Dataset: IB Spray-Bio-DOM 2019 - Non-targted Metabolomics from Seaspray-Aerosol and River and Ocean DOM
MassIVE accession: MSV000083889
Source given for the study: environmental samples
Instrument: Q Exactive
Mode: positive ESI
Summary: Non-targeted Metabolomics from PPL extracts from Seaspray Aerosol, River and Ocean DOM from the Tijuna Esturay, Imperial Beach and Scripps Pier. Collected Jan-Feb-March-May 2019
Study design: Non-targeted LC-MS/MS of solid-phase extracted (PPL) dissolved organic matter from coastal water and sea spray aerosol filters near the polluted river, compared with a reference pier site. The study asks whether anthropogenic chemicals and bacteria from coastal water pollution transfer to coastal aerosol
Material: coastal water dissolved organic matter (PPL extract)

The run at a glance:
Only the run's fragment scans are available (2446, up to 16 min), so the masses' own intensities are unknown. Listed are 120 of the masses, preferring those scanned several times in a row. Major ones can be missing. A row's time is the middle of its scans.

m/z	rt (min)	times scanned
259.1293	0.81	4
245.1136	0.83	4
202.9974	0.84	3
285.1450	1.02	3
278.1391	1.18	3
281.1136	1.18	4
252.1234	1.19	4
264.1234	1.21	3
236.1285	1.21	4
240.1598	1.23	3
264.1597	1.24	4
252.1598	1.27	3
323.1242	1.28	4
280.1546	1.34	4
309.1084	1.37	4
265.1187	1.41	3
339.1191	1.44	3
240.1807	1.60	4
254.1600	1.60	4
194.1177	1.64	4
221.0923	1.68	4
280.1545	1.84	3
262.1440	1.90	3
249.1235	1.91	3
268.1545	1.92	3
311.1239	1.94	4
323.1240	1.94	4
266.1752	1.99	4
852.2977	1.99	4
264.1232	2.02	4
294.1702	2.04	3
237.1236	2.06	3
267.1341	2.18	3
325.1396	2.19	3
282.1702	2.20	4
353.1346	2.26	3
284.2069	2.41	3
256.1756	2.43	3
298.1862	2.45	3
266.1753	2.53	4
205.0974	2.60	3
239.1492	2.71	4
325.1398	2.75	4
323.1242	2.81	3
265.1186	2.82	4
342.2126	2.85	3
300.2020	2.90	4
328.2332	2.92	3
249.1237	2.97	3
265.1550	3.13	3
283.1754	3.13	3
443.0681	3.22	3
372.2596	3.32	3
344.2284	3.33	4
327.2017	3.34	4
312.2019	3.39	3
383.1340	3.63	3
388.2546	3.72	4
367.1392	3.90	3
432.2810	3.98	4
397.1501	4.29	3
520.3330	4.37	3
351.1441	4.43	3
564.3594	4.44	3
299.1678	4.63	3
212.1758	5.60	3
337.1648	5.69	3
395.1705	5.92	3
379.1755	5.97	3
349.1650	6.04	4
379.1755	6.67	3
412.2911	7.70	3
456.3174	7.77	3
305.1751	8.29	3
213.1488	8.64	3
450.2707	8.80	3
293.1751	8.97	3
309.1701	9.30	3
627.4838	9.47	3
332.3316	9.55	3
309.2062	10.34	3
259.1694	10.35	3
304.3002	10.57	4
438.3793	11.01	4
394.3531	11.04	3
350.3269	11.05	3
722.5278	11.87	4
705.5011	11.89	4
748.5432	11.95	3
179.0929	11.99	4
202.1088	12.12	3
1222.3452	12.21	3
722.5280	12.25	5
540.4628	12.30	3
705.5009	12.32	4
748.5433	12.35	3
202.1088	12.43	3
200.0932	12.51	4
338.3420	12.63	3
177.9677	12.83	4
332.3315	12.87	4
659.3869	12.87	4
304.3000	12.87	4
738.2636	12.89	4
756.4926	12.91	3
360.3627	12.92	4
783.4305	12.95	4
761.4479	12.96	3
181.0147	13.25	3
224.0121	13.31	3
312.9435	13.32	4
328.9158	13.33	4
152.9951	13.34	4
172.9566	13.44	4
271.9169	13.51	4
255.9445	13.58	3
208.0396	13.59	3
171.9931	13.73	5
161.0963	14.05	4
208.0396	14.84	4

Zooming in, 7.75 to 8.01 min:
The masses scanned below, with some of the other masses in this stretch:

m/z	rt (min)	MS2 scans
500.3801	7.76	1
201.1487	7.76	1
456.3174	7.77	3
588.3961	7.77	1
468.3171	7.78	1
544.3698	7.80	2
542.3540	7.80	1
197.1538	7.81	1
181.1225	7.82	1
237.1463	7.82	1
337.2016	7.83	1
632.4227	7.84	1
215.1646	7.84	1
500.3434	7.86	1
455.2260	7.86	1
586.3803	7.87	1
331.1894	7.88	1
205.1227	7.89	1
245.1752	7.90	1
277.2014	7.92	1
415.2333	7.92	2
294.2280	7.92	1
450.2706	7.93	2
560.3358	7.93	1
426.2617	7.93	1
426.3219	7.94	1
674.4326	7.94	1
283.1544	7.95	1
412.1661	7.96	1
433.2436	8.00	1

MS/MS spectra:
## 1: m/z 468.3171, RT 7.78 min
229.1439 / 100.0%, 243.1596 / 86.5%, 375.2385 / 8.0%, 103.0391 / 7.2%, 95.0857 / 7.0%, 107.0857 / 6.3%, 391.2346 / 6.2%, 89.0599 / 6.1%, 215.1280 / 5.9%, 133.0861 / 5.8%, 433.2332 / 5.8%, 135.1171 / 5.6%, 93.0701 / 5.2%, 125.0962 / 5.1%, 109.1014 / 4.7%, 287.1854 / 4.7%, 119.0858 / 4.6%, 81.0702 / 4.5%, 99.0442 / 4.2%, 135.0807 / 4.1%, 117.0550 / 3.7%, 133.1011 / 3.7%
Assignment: Likely formula C22H42O9 ([M+NH4]+, ion C22H46NO9+). Confidence 0.89.
Fragment ions: 391.2346 C19H35O8+; 375.2385 C19H35O7+; 243.1596 C13H23O4+; 229.1439 C12H21O4+; 215.1280 C11H19O4+; 135.1171 C10H15+; 135.0807 C9H11O+; 133.0861 C6H13O3+; 125.0962 C8H13O+; 119.0858 C9H11+; 109.1014 C8H13+; 107.0857 C8H11+; 103.0391 C4H7O3+; 99.0442 C5H7O2+; 95.0857 C7H11+; 93.0701 C7H9+; 89.0599 C4H9O2+; 81.0702 C6H9+

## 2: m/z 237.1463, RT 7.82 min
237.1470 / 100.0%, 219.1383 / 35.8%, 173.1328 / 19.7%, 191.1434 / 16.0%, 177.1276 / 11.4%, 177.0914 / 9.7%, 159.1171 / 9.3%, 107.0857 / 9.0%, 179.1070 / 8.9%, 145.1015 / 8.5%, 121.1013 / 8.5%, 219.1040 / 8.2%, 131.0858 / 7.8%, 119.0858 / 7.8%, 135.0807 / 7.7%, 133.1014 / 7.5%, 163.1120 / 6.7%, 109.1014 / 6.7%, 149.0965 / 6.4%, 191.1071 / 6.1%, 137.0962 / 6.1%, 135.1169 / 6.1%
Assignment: Likely formula C12H22O3 ([M+Na]+, ion C12H22NaO3+). Another ion of the same compound would help confirm this. Confidence 0.90.
Fragment ions: 237.1470 C12H22NaO3+ (precursor); 177.1276 C12H17O+; 163.1120 C11H15O+; 159.1171 C12H15+; 149.0965 C10H13O+; 145.1015 C11H13+; 137.0962 C9H13O+; 135.1169 C10H15+; 135.0807 C9H11O+; 133.1014 C10H13+; 131.0858 C10H11+; 121.1013 C9H13+; 119.0858 C9H11+; 109.1014 C8H13+; 107.0857 C8H11+

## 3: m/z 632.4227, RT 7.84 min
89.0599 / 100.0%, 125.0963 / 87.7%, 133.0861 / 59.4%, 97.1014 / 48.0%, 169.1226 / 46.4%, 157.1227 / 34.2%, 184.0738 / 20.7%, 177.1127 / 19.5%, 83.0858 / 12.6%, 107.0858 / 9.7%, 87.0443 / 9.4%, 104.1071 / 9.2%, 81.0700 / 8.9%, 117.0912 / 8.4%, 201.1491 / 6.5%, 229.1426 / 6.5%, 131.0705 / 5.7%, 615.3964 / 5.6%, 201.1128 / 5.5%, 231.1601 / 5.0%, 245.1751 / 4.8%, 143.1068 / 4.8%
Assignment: Likely formula C29H58O13 ([M+NH4]+, ion C29H62NO13+). Confidence 0.99. Class: Fatty Acyls.
Structure candidates for C29H58O13 [M+NH4]+, most likely first: COC(=O)CCCCCCCOCCOCCOCCOCCOCCOCCOCCOCCOCCOCCO (in silico) (0.16); not listed (0.84)
Fragment ions: 615.3964 C29H59O13+ (NH3 lost); 245.1751 C13H25O4+; 231.1601 C12H23O4+; 201.1491 C11H21O3+; 201.1128 C10H17O4+; 177.1127 C8H17O4+; 169.1226 C10H17O2+; 157.1227 C9H17O2+; 143.1068 C8H15O2+; 133.0861 C6H13O3+; 131.0705 C6H11O3+; 125.0963 C8H13O+; 117.0912 C6H13O2+; 107.0858 C8H11+; 97.1014 C7H13+; 89.0599 C4H9O2+; 87.0443 C4H7O2+; 83.0858 C6H11+; 81.0700 C6H9+

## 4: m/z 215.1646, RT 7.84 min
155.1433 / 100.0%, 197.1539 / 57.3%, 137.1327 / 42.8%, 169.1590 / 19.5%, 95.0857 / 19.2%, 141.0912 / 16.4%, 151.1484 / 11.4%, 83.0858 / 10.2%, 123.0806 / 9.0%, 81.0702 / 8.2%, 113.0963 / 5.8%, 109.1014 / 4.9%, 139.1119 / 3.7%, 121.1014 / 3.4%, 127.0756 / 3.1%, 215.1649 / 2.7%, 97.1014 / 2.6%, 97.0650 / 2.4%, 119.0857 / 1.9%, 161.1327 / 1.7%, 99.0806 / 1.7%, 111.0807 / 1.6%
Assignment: Comes out with scan 2, and the two masses fit one molecule, C12H22O3, as [M+Na]+ there and [M+H]+ here. The ion is then C12H23O3+.
Fragment ions: 215.1649 C12H23O3+ (precursor); 197.1539 C12H21O2+ (H2O lost); 169.1590 C11H21O+ (CH2O2 lost); 155.1433 C10H19O+ (C2H4O2 lost); 151.1484 C11H19+ (CH2O2 + H2O lost); 141.0912 C8H13O2+ (C4H10O lost); 137.1327 C10H17+ (C2H6O3 lost); 113.0963 C7H13O+; 109.1014 C8H13+; 95.0857 C7H11+; 83.0858 C6H11+; 81.0702 C6H9+

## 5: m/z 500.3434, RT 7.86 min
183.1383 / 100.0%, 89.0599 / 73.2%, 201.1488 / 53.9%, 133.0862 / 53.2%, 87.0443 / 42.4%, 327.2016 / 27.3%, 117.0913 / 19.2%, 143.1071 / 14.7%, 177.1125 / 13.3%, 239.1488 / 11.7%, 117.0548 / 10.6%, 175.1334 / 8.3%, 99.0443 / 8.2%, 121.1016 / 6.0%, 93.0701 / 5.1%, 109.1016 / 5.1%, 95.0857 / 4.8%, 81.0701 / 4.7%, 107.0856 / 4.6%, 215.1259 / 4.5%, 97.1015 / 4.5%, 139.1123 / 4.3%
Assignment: Likely formula C23H46O10 ([M+NH4]+, ion C23H50NO10+). Confidence 0.99.
Fragment ions: 327.2016 C14H31O8+; 239.1488 C10H23O6+; 201.1488 C11H21O3+; 183.1383 C11H19O2+; 177.1125 C8H17O4+; 175.1334 C9H19O3+; 143.1071 C8H15O2+; 139.1123 C9H15O+; 133.0862 C6H13O3+; 121.1016 C9H13+; 117.0913 C6H13O2+; 117.0548 C5H9O3+; 109.1016 C8H13+; 107.0856 C8H11+; 99.0443 C5H7O2+; 97.1015 C7H13+; 95.0857 C7H11+; 93.0701 C7H9+; 89.0599 C4H9O2+; 87.0443 C4H7O2+; 81.0701 C6H9+

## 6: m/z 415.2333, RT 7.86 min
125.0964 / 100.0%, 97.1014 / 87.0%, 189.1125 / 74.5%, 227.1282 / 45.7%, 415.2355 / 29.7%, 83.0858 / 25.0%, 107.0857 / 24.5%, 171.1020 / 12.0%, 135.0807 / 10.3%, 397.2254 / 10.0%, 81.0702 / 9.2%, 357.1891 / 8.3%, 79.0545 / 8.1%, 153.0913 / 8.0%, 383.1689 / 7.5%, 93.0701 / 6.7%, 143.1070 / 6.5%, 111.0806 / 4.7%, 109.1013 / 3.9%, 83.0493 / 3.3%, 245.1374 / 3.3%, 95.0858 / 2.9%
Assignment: Ion formula C21H35O8+; adduct and structure open. Confidence 0.94.
Fragment ions: 415.2355 C21H35O8+ (precursor); 227.1282 C12H19O4+; 189.1125 C9H17O4+; 171.1020 C9H15O3+; 153.0913 C9H13O2+; 143.1070 C8H15O2+; 135.0807 C9H11O+; 125.0964 C8H13O+; 111.0806 C7H11O+; 107.0857 C8H11+; 97.1014 C7H13+; 93.0701 C7H9+; 83.0858 C6H11+; 81.0702 C6H9+; 79.0545 C6H7+

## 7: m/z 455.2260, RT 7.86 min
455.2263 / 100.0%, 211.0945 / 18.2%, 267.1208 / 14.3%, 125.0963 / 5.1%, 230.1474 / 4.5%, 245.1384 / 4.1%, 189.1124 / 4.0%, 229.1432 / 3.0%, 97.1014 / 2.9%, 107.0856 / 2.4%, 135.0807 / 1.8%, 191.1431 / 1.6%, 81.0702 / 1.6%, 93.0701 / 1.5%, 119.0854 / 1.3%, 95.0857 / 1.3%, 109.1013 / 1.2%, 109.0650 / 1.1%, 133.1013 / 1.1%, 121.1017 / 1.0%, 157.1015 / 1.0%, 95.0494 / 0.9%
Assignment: Ion formula probably C21H36NaO9+.
Fragment ions: 455.2263 C21H36NaO9+ (precursor); 267.1208 C12H20NaO5+; 245.1384 C12H21O5+; 229.1432 C12H21O4+; 211.0945 C9H16NaO4+; 191.1431 C13H19O+; 189.1124 C9H17O4+; 157.1015 C12H13+; 135.0807 C9H11O+; 133.1013 C10H13+; 125.0963 C8H13O+; 121.1017 C9H13+; 119.0854 C9H11+; 109.1013 C8H13+; 109.0650 C7H9O+; 107.0856 C8H11+; 97.1014 C7H13+; 95.0857 C7H11+; 95.0494 C6H7O+; 93.0701 C7H9+; 81.0702 C6H9+

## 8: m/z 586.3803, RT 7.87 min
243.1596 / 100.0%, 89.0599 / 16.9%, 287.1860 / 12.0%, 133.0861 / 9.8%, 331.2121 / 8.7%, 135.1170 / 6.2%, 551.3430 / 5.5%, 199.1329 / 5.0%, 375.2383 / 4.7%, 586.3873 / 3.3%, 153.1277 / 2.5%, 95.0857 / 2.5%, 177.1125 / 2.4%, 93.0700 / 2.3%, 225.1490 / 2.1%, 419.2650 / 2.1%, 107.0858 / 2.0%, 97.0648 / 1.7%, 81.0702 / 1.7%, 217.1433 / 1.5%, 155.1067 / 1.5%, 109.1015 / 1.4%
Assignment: Likely formula C27H52O12 ([M+NH4]+, ion C27H56NO12+). Confidence 0.94.
Structure candidates for C27H52O12 [M+NH4]+, most likely first: O=C(CCCCCCCCCC(=O)OCCOCCOCCOCCO)OCCOCCOCCOCCO (in silico) (0.15); not listed (0.85)
Fragment ions: 586.3873 C27H56NO12+ (precursor); 551.3430 C27H51O11+ (H2O + NH3 lost); 287.1860 C15H27O5+; 243.1596 C13H23O4+; 199.1329 C11H19O3+; 135.1170 C10H15+; 133.0861 C6H13O3+; 89.0599 C4H9O2+

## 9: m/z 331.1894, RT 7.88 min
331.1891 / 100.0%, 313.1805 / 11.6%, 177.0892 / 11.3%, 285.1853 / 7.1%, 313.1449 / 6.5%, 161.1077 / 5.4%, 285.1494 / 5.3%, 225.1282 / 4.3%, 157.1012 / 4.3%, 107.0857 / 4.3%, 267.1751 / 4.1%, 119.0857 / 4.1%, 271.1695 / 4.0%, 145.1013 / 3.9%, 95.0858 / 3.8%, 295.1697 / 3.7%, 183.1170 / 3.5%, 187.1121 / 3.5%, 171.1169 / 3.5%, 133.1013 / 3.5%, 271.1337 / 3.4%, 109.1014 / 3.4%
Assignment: Ion formula C20H27O4+; adduct and structure open. Confidence 1.00.
Fragment ions: 331.1891 C20H27O4+ (precursor); 313.1805 C20H25O3+ (H2O lost); 295.1697 C20H23O2+ (2 H2O lost); 285.1853 C19H25O2+ (CH2O2 lost); 285.1494 C18H21O3+ (C2H6O lost); 271.1695 C18H23O2+ (C2H4O2 lost); 271.1337 C17H19O3+ (C3H8O lost); 267.1751 C19H23O+ (CH2O2 + H2O lost); 225.1282 C16H17O+; 187.1121 C13H15O+; 183.1170 C14H15+; 171.1169 C13H15+; 157.1012 C12H13+; 145.1013 C11H13+; 133.1013 C10H13+; 119.0857 C9H11+; 109.1014 C8H13+; 107.0857 C8H11+; 95.0858 C7H11+

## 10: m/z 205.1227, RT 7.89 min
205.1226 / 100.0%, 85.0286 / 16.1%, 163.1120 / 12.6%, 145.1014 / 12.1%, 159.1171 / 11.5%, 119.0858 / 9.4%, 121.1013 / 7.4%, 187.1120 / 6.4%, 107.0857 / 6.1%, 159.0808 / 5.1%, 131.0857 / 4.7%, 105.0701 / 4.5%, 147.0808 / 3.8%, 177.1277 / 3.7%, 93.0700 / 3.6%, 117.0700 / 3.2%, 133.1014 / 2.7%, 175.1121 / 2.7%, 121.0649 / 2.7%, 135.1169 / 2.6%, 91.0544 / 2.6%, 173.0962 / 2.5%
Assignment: Ion formula C13H17O2+; adduct and structure open. Confidence 1.00.
Fragment ions: 205.1226 C13H17O2+ (precursor); 187.1120 C13H15O+ (H2O lost); 177.1277 C12H17O+ (CO lost); 175.1121 C12H15O+ (CH2O lost); 173.0962 C12H13O+ (CH4O lost); 163.1120 C11H15O+ (C2H2O lost); 159.1171 C12H15+ (CH2O2 lost); 159.0808 C11H11O+ (C2H6O lost); 147.0808 C10H11O+ (C3H6O lost); 145.1014 C11H13+ (C2H4O2 lost); 135.1169 C10H15+ (C3H2O2 lost); 133.1014 C10H13+ (C3H4O2 lost); 131.0857 C10H11+ (C3H6O2 lost); 121.1013 C9H13+ (C4H4O2 lost); 121.0649 C8H9O+ (C5H8O lost); 119.0858 C9H11+ (C4H6O2 lost); 117.0700 C9H9+ (C4H8O2 lost); 107.0857 C8H11+ (C5H6O2 lost); 105.0701 C8H9+; 93.0700 C7H9+; 91.0544 C7H7+; 85.0286 C4H5O2+

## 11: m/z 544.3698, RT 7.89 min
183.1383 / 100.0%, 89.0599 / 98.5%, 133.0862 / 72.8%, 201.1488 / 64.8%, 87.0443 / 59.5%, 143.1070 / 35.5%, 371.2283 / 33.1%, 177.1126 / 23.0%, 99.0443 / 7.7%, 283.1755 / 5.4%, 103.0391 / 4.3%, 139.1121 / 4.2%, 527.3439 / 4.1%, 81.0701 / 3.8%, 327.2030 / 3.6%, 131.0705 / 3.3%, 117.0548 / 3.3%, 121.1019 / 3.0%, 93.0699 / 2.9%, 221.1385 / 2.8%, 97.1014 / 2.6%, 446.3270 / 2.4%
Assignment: Likely formula C25H50O11 ([M+NH4]+, ion C25H54NO11+). Confidence 1.00.
Fragment ions: 527.3439 C25H51O11+ (NH3 lost); 371.2283 C16H35O9+; 283.1755 C12H27O7+; 201.1488 C11H21O3+; 183.1383 C11H19O2+; 177.1126 C8H17O4+; 143.1070 C8H15O2+; 139.1121 C9H15O+; 133.0862 C6H13O3+; 103.0391 C4H7O3+; 99.0443 C5H7O2+; 89.0599 C4H9O2+; 87.0443 C4H7O2+

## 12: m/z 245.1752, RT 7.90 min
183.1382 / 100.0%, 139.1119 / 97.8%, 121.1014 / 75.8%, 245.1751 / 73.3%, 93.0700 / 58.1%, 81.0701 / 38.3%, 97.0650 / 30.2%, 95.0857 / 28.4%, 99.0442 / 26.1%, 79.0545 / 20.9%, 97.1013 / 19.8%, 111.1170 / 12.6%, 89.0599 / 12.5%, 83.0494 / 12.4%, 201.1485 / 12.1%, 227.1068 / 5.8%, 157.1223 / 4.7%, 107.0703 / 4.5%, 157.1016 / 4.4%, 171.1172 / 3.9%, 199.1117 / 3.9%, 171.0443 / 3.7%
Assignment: Ion formula C13H25O4+; adduct and structure open. Confidence 1.00.
Fragment ions: 245.1751 C13H25O4+ (precursor); 201.1485 C11H21O3+ (C2H4O lost); 183.1382 C11H19O2+ (C2H6O2 lost); 157.1223 C9H17O2+ (C4H8O2 lost); 157.1016 C12H13+; 139.1119 C9H15O+; 121.1014 C9H13+; 111.1170 C8H15+; 107.0703 C4H11O3+; 99.0442 C5H7O2+; 97.1013 C7H13+; 97.0650 C6H9O+; 95.0857 C7H11+; 93.0700 C7H9+; 89.0599 C4H9O2+; 83.0494 C5H7O+; 81.0701 C6H9+; 79.0545 C6H7+

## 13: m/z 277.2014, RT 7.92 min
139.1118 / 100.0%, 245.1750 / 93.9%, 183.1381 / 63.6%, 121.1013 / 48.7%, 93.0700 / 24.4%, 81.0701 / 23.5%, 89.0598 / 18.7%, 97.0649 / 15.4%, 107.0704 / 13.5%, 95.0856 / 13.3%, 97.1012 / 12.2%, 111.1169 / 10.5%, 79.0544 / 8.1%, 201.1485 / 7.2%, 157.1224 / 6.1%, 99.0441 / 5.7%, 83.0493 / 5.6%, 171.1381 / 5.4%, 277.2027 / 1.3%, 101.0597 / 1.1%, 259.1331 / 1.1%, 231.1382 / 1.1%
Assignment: Likely formula C14H28O5 ([M+H]+, ion C14H29O5+). Confidence 1.00. Class: Fatty Acyls.
Fragment ions: 277.2027 C14H29O5+ (precursor); 245.1750 C13H25O4+ (CH4O lost); 201.1485 C11H21O3+ (C3H8O2 lost); 183.1381 C11H19O2+; 171.1381 C10H19O2+; 157.1224 C9H17O2+; 139.1118 C9H15O+; 121.1013 C9H13+; 111.1169 C8H15+; 107.0704 C4H11O3+; 99.0441 C5H7O2+; 97.1012 C7H13+; 97.0649 C6H9O+; 95.0856 C7H11+; 93.0700 C7H9+; 89.0598 C4H9O2+; 83.0493 C5H7O+; 81.0701 C6H9+; 79.0544 C6H7+

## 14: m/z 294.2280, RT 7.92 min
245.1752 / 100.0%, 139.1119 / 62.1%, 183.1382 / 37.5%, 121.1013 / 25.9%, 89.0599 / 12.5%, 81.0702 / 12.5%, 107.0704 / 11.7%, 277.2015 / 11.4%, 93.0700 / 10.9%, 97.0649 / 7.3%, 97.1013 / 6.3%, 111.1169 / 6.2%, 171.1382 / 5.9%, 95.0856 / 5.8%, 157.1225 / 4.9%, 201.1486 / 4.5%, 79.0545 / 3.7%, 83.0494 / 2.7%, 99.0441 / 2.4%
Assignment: Comes out with scan 13, and together they fit one molecule, C14H28O5, as [M+H]+ there and [M+NH4]+ here. The ion is then C14H32NO5+.
Fragment ions: 277.2015 C14H29O5+ (NH3 lost); 245.1752 C13H25O4+; 201.1486 C11H21O3+; 183.1382 C11H19O2+; 157.1225 C9H17O2+; 139.1119 C9H15O+; 121.1013 C9H13+; 111.1169 C8H15+; 107.0704 C4H11O3+; 97.1013 C7H13+; 97.0649 C6H9O+; 95.0856 C7H11+; 93.0700 C7H9+; 89.0599 C4H9O2+; 81.0702 C6H9+

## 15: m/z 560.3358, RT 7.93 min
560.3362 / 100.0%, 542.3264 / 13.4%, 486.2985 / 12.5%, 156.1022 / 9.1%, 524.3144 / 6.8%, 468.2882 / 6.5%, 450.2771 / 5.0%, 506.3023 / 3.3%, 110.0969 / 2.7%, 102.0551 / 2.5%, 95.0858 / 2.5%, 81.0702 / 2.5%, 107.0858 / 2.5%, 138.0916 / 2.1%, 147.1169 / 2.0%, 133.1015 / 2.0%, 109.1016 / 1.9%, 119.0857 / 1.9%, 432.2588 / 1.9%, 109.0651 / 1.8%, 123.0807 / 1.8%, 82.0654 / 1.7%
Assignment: Formula C28H50NO8P ([M+H]+), rings plus double bonds: 5. No structure assigned.
Fragment ions: 560.3362 C28H51NO8P+ (precursor); 542.3264 C28H49NO7P+ (H2O lost); 524.3144 C28H47NO6P+ (2 H2O lost); 506.3023 C28H45NO5P+ (3 H2O lost); 486.2985 C25H45NO6P+ (C3H6O2 lost); 468.2882 C25H43NO5P+ (C3H8O3 lost); 450.2771 C25H41NO4P+; 156.1022 C8H14NO2+; 147.1169 C11H15+; 138.0916 C8H12NO+; 133.1015 C10H13+; 123.0807 C8H11O+; 119.0857 C9H11+; 110.0969 C7H12N+; 109.1016 C8H13+; 109.0651 C7H9O+; 107.0858 C8H11+; 102.0551 C4H8NO2+; 95.0858 C7H11+; 82.0654 C5H8N+; 81.0702 C6H9+

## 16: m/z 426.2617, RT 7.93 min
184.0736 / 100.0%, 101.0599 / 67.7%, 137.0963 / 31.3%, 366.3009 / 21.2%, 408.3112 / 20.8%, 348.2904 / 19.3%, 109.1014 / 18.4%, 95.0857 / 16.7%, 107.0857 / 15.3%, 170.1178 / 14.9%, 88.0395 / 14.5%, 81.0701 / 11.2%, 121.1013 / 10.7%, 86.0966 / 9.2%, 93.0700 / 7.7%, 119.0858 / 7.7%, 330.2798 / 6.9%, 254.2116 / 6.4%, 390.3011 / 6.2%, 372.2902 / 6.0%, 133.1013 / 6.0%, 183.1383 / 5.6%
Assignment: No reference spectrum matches. Tentative formulas, best first: C19H41NO7P+, score 0.18. Small ions: 170.1178 C9H16NO2+, 137.0963 C9H13O+, 133.1013 C10H13+, 121.1013 C9H13+, 119.0858 C9H11+, 109.1014 C8H13+, 107.0857 C8H11+, 101.0599 C5H9O2+, 95.0857 C7H11+, 93.0700 C7H9+, 88.0395 C3H6NO2+, 86.0966 C5H12N+, 81.0701 C6H9+.

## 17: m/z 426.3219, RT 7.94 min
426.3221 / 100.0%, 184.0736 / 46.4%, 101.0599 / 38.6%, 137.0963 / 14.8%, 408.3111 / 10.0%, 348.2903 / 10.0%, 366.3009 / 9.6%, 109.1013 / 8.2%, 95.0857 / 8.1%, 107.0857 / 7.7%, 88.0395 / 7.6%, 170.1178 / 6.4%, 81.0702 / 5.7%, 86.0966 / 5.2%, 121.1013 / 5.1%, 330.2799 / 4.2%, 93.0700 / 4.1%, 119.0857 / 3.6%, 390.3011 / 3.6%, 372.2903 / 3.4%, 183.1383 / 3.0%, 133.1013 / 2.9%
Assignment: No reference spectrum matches. No formula scored well. Precursor loses H2O to 408.3111, C2H4O2 to 366.3009. Small ions: 170.1178 C9H16NO2+, 137.0963 C9H13O+, 133.1013 C10H13+, 121.1013 C9H13+, 119.0857 C9H11+, 109.1013 C8H13+, 107.0857 C8H11+, 101.0599 C5H9O2+, 95.0857 C7H11+, 93.0700 C7H9+, 88.0395 C3H6NO2+, 86.0966 C5H12N+, 81.0702 C6H9+.

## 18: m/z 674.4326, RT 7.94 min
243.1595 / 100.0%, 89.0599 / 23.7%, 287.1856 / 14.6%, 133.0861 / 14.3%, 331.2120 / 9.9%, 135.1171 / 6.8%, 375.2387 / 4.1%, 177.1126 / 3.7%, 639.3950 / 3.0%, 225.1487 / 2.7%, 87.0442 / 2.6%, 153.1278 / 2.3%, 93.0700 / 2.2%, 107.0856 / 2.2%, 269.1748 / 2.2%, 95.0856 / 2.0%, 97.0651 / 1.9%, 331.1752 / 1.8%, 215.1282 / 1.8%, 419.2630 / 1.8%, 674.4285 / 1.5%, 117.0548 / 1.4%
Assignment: Likely formula C31H60O14 ([M+NH4]+, ion C31H64NO14+). Confidence 0.90.
Structure candidates for C31H60O14 [M+NH4]+, most likely first: O=C(O)CCCCCCCCCC(=O)OCCOCCOCCOCCOCCOCCOCCOCCOCCOCCO (in silico) (0.09); O=C(CCCCCCCCCC(=O)OCCOCCOCCOCCOCCOCCO)OCCOCCOCCOCCO (in silico) (0.03); not listed (0.88)
Fragment ions: 674.4285 C31H64NO14+ (precursor); 331.2120 C17H31O6+; 287.1856 C15H27O5+; 243.1595 C13H23O4+; 135.1171 C10H15+; 133.0861 C6H13O3+; 89.0599 C4H9O2+

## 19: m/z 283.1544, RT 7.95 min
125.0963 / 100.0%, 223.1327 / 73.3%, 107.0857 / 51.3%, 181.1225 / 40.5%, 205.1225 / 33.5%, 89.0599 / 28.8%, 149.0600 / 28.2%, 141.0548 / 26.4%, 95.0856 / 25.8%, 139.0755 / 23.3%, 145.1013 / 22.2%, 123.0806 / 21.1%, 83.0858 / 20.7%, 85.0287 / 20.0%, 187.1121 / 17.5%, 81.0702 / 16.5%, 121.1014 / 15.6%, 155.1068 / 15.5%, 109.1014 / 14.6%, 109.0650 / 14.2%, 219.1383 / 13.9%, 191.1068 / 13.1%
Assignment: Ion formula C15H23O5+; adduct and structure open. Confidence 1.00.
Fragment ions: 223.1327 C13H19O3+ (C2H4O2 lost); 219.1383 C14H19O2+ (CH2O2 + H2O lost); 205.1225 C13H17O2+ (C2H6O3 lost); 191.1068 C12H15O2+ (C3H8O3 lost); 187.1121 C13H15O+; 181.1225 C11H17O2+; 155.1068 C9H15O2+; 149.0600 C9H9O2+; 145.1013 C11H13+; 141.0548 C7H9O3+; 139.0755 C8H11O2+; 125.0963 C8H13O+; 123.0806 C8H11O+; 121.1014 C9H13+; 109.1014 C8H13+; 109.0650 C7H9O+; 107.0857 C8H11+; 95.0856 C7H11+; 89.0599 C4H9O2+; 85.0287 C4H5O2+; 83.0858 C6H11+; 81.0702 C6H9+

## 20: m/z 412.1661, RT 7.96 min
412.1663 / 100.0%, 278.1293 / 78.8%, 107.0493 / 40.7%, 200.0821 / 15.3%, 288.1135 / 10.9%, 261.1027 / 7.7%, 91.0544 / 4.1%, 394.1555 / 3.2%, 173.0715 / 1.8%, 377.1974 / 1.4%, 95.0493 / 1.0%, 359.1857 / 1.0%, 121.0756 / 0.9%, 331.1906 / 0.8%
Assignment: Level 2: Coelenteramide | C25H21N3O3 | [M+H]+ | O=C(Cc1ccc(O)cc1)Nc1ncc(-c2ccc(O)cc2)nc1Cc1ccccc1 No standard was run, so an isomer is possible.
Fragment ions: 412.1663 C25H22N3O3+ (precursor); 394.1555 C25H20N3O2+ (H2O lost); 288.1135 C18H14N3O+; 278.1293 C17H16N3O+ (*Nc1ncc(-c2ccc(O)cc2)nc1Cc1ccccc1); 261.1027 C17H13N2O+ (*c1ncc(-c2ccc(O)cc2)nc1Cc1ccccc1); 200.0821 C11H10N3O+; 107.0493 C7H7O+ hydroxybenzyl; 91.0544 C7H7+ benzyl/tropylium

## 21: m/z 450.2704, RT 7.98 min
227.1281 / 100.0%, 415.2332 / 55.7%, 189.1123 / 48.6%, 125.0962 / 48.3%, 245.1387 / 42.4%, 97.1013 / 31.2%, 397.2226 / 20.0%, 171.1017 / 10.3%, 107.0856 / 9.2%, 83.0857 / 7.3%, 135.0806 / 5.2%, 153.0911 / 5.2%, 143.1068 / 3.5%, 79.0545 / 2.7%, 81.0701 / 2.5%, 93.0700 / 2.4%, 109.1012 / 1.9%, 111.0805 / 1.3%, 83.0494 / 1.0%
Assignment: Ion formula probably C21H40NO9+.
Fragment ions: 415.2332 C21H35O8+ (H2O + NH3 lost); 397.2226 C21H33O7+ (2 H2O + NH3 lost); 245.1387 C12H21O5+; 227.1281 C12H19O4+; 189.1123 C9H17O4+; 171.1017 C9H15O3+; 153.0911 C9H13O2+; 135.0806 C9H11O+; 125.0962 C8H13O+; 107.0856 C8H11+; 97.1013 C7H13+; 83.0857 C6H11+

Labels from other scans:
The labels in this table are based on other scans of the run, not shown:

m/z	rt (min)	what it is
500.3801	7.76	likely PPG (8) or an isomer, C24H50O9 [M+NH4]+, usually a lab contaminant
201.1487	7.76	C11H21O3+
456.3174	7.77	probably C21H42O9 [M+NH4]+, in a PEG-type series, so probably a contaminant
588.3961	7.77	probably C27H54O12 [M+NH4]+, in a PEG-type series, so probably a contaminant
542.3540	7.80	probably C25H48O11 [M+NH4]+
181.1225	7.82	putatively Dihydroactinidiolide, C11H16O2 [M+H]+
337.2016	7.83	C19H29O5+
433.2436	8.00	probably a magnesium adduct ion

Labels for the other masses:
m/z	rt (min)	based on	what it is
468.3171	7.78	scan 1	probably C22H42O9 [M+NH4]+
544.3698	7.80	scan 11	probably C25H50O11 [M+NH4]+, in a PEG-type series, so probably a contaminant
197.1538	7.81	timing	probably [M+H-H2O]+ of the molecule that gives 215.1646 (C12H22O3)
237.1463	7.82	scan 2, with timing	probably [M+Na]+ of the molecule that gives 215.1646 (C12H22O3)
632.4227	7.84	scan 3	probably C29H58O13 [M+NH4]+, in a PEG-type series, so probably a contaminant
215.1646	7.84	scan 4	probably C12H22O3 [M+H]+
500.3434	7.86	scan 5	probably C23H46O10 [M+NH4]+, in a PEG-type series, so probably a contaminant
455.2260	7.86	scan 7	tentatively C21H36NaO9+
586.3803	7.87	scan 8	probably C27H52O12 [M+NH4]+
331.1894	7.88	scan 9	C20H27O4+
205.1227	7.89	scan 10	C13H17O2+
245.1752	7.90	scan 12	C13H25O4+
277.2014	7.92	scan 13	probably C14H28O5 [M+H]+, in a PEG-type series, so probably a contaminant
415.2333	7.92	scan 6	C21H35O8+
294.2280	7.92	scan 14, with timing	probably [M+NH4]+ of the molecule that gives 277.2014 (C14H28O5), in a PEG-type series, so probably a contaminant
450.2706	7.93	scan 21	tentatively C21H40NO9+
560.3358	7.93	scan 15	probably C28H50NO8P [M+H]+
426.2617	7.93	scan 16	unlabelled
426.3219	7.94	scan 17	unlabelled
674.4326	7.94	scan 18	probably C31H60O14 [M+NH4]+
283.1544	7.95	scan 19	C15H23O5+
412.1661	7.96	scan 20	putatively Coelenteramide, C25H21N3O3 [M+H]+

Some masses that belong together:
- At 7.84 min, 3 masses probably come from one molecule, C12H22O3: 215.1646 [M+H]+, 237.1463 [M+Na]+ and 197.1538 [M+H-H2O]+.
- At 7.92 min, 2 masses probably come from one molecule, C14H28O5, in a PEG-type series, so probably a contaminant: 277.2014 [M+H]+ and 294.2280 [M+NH4]+.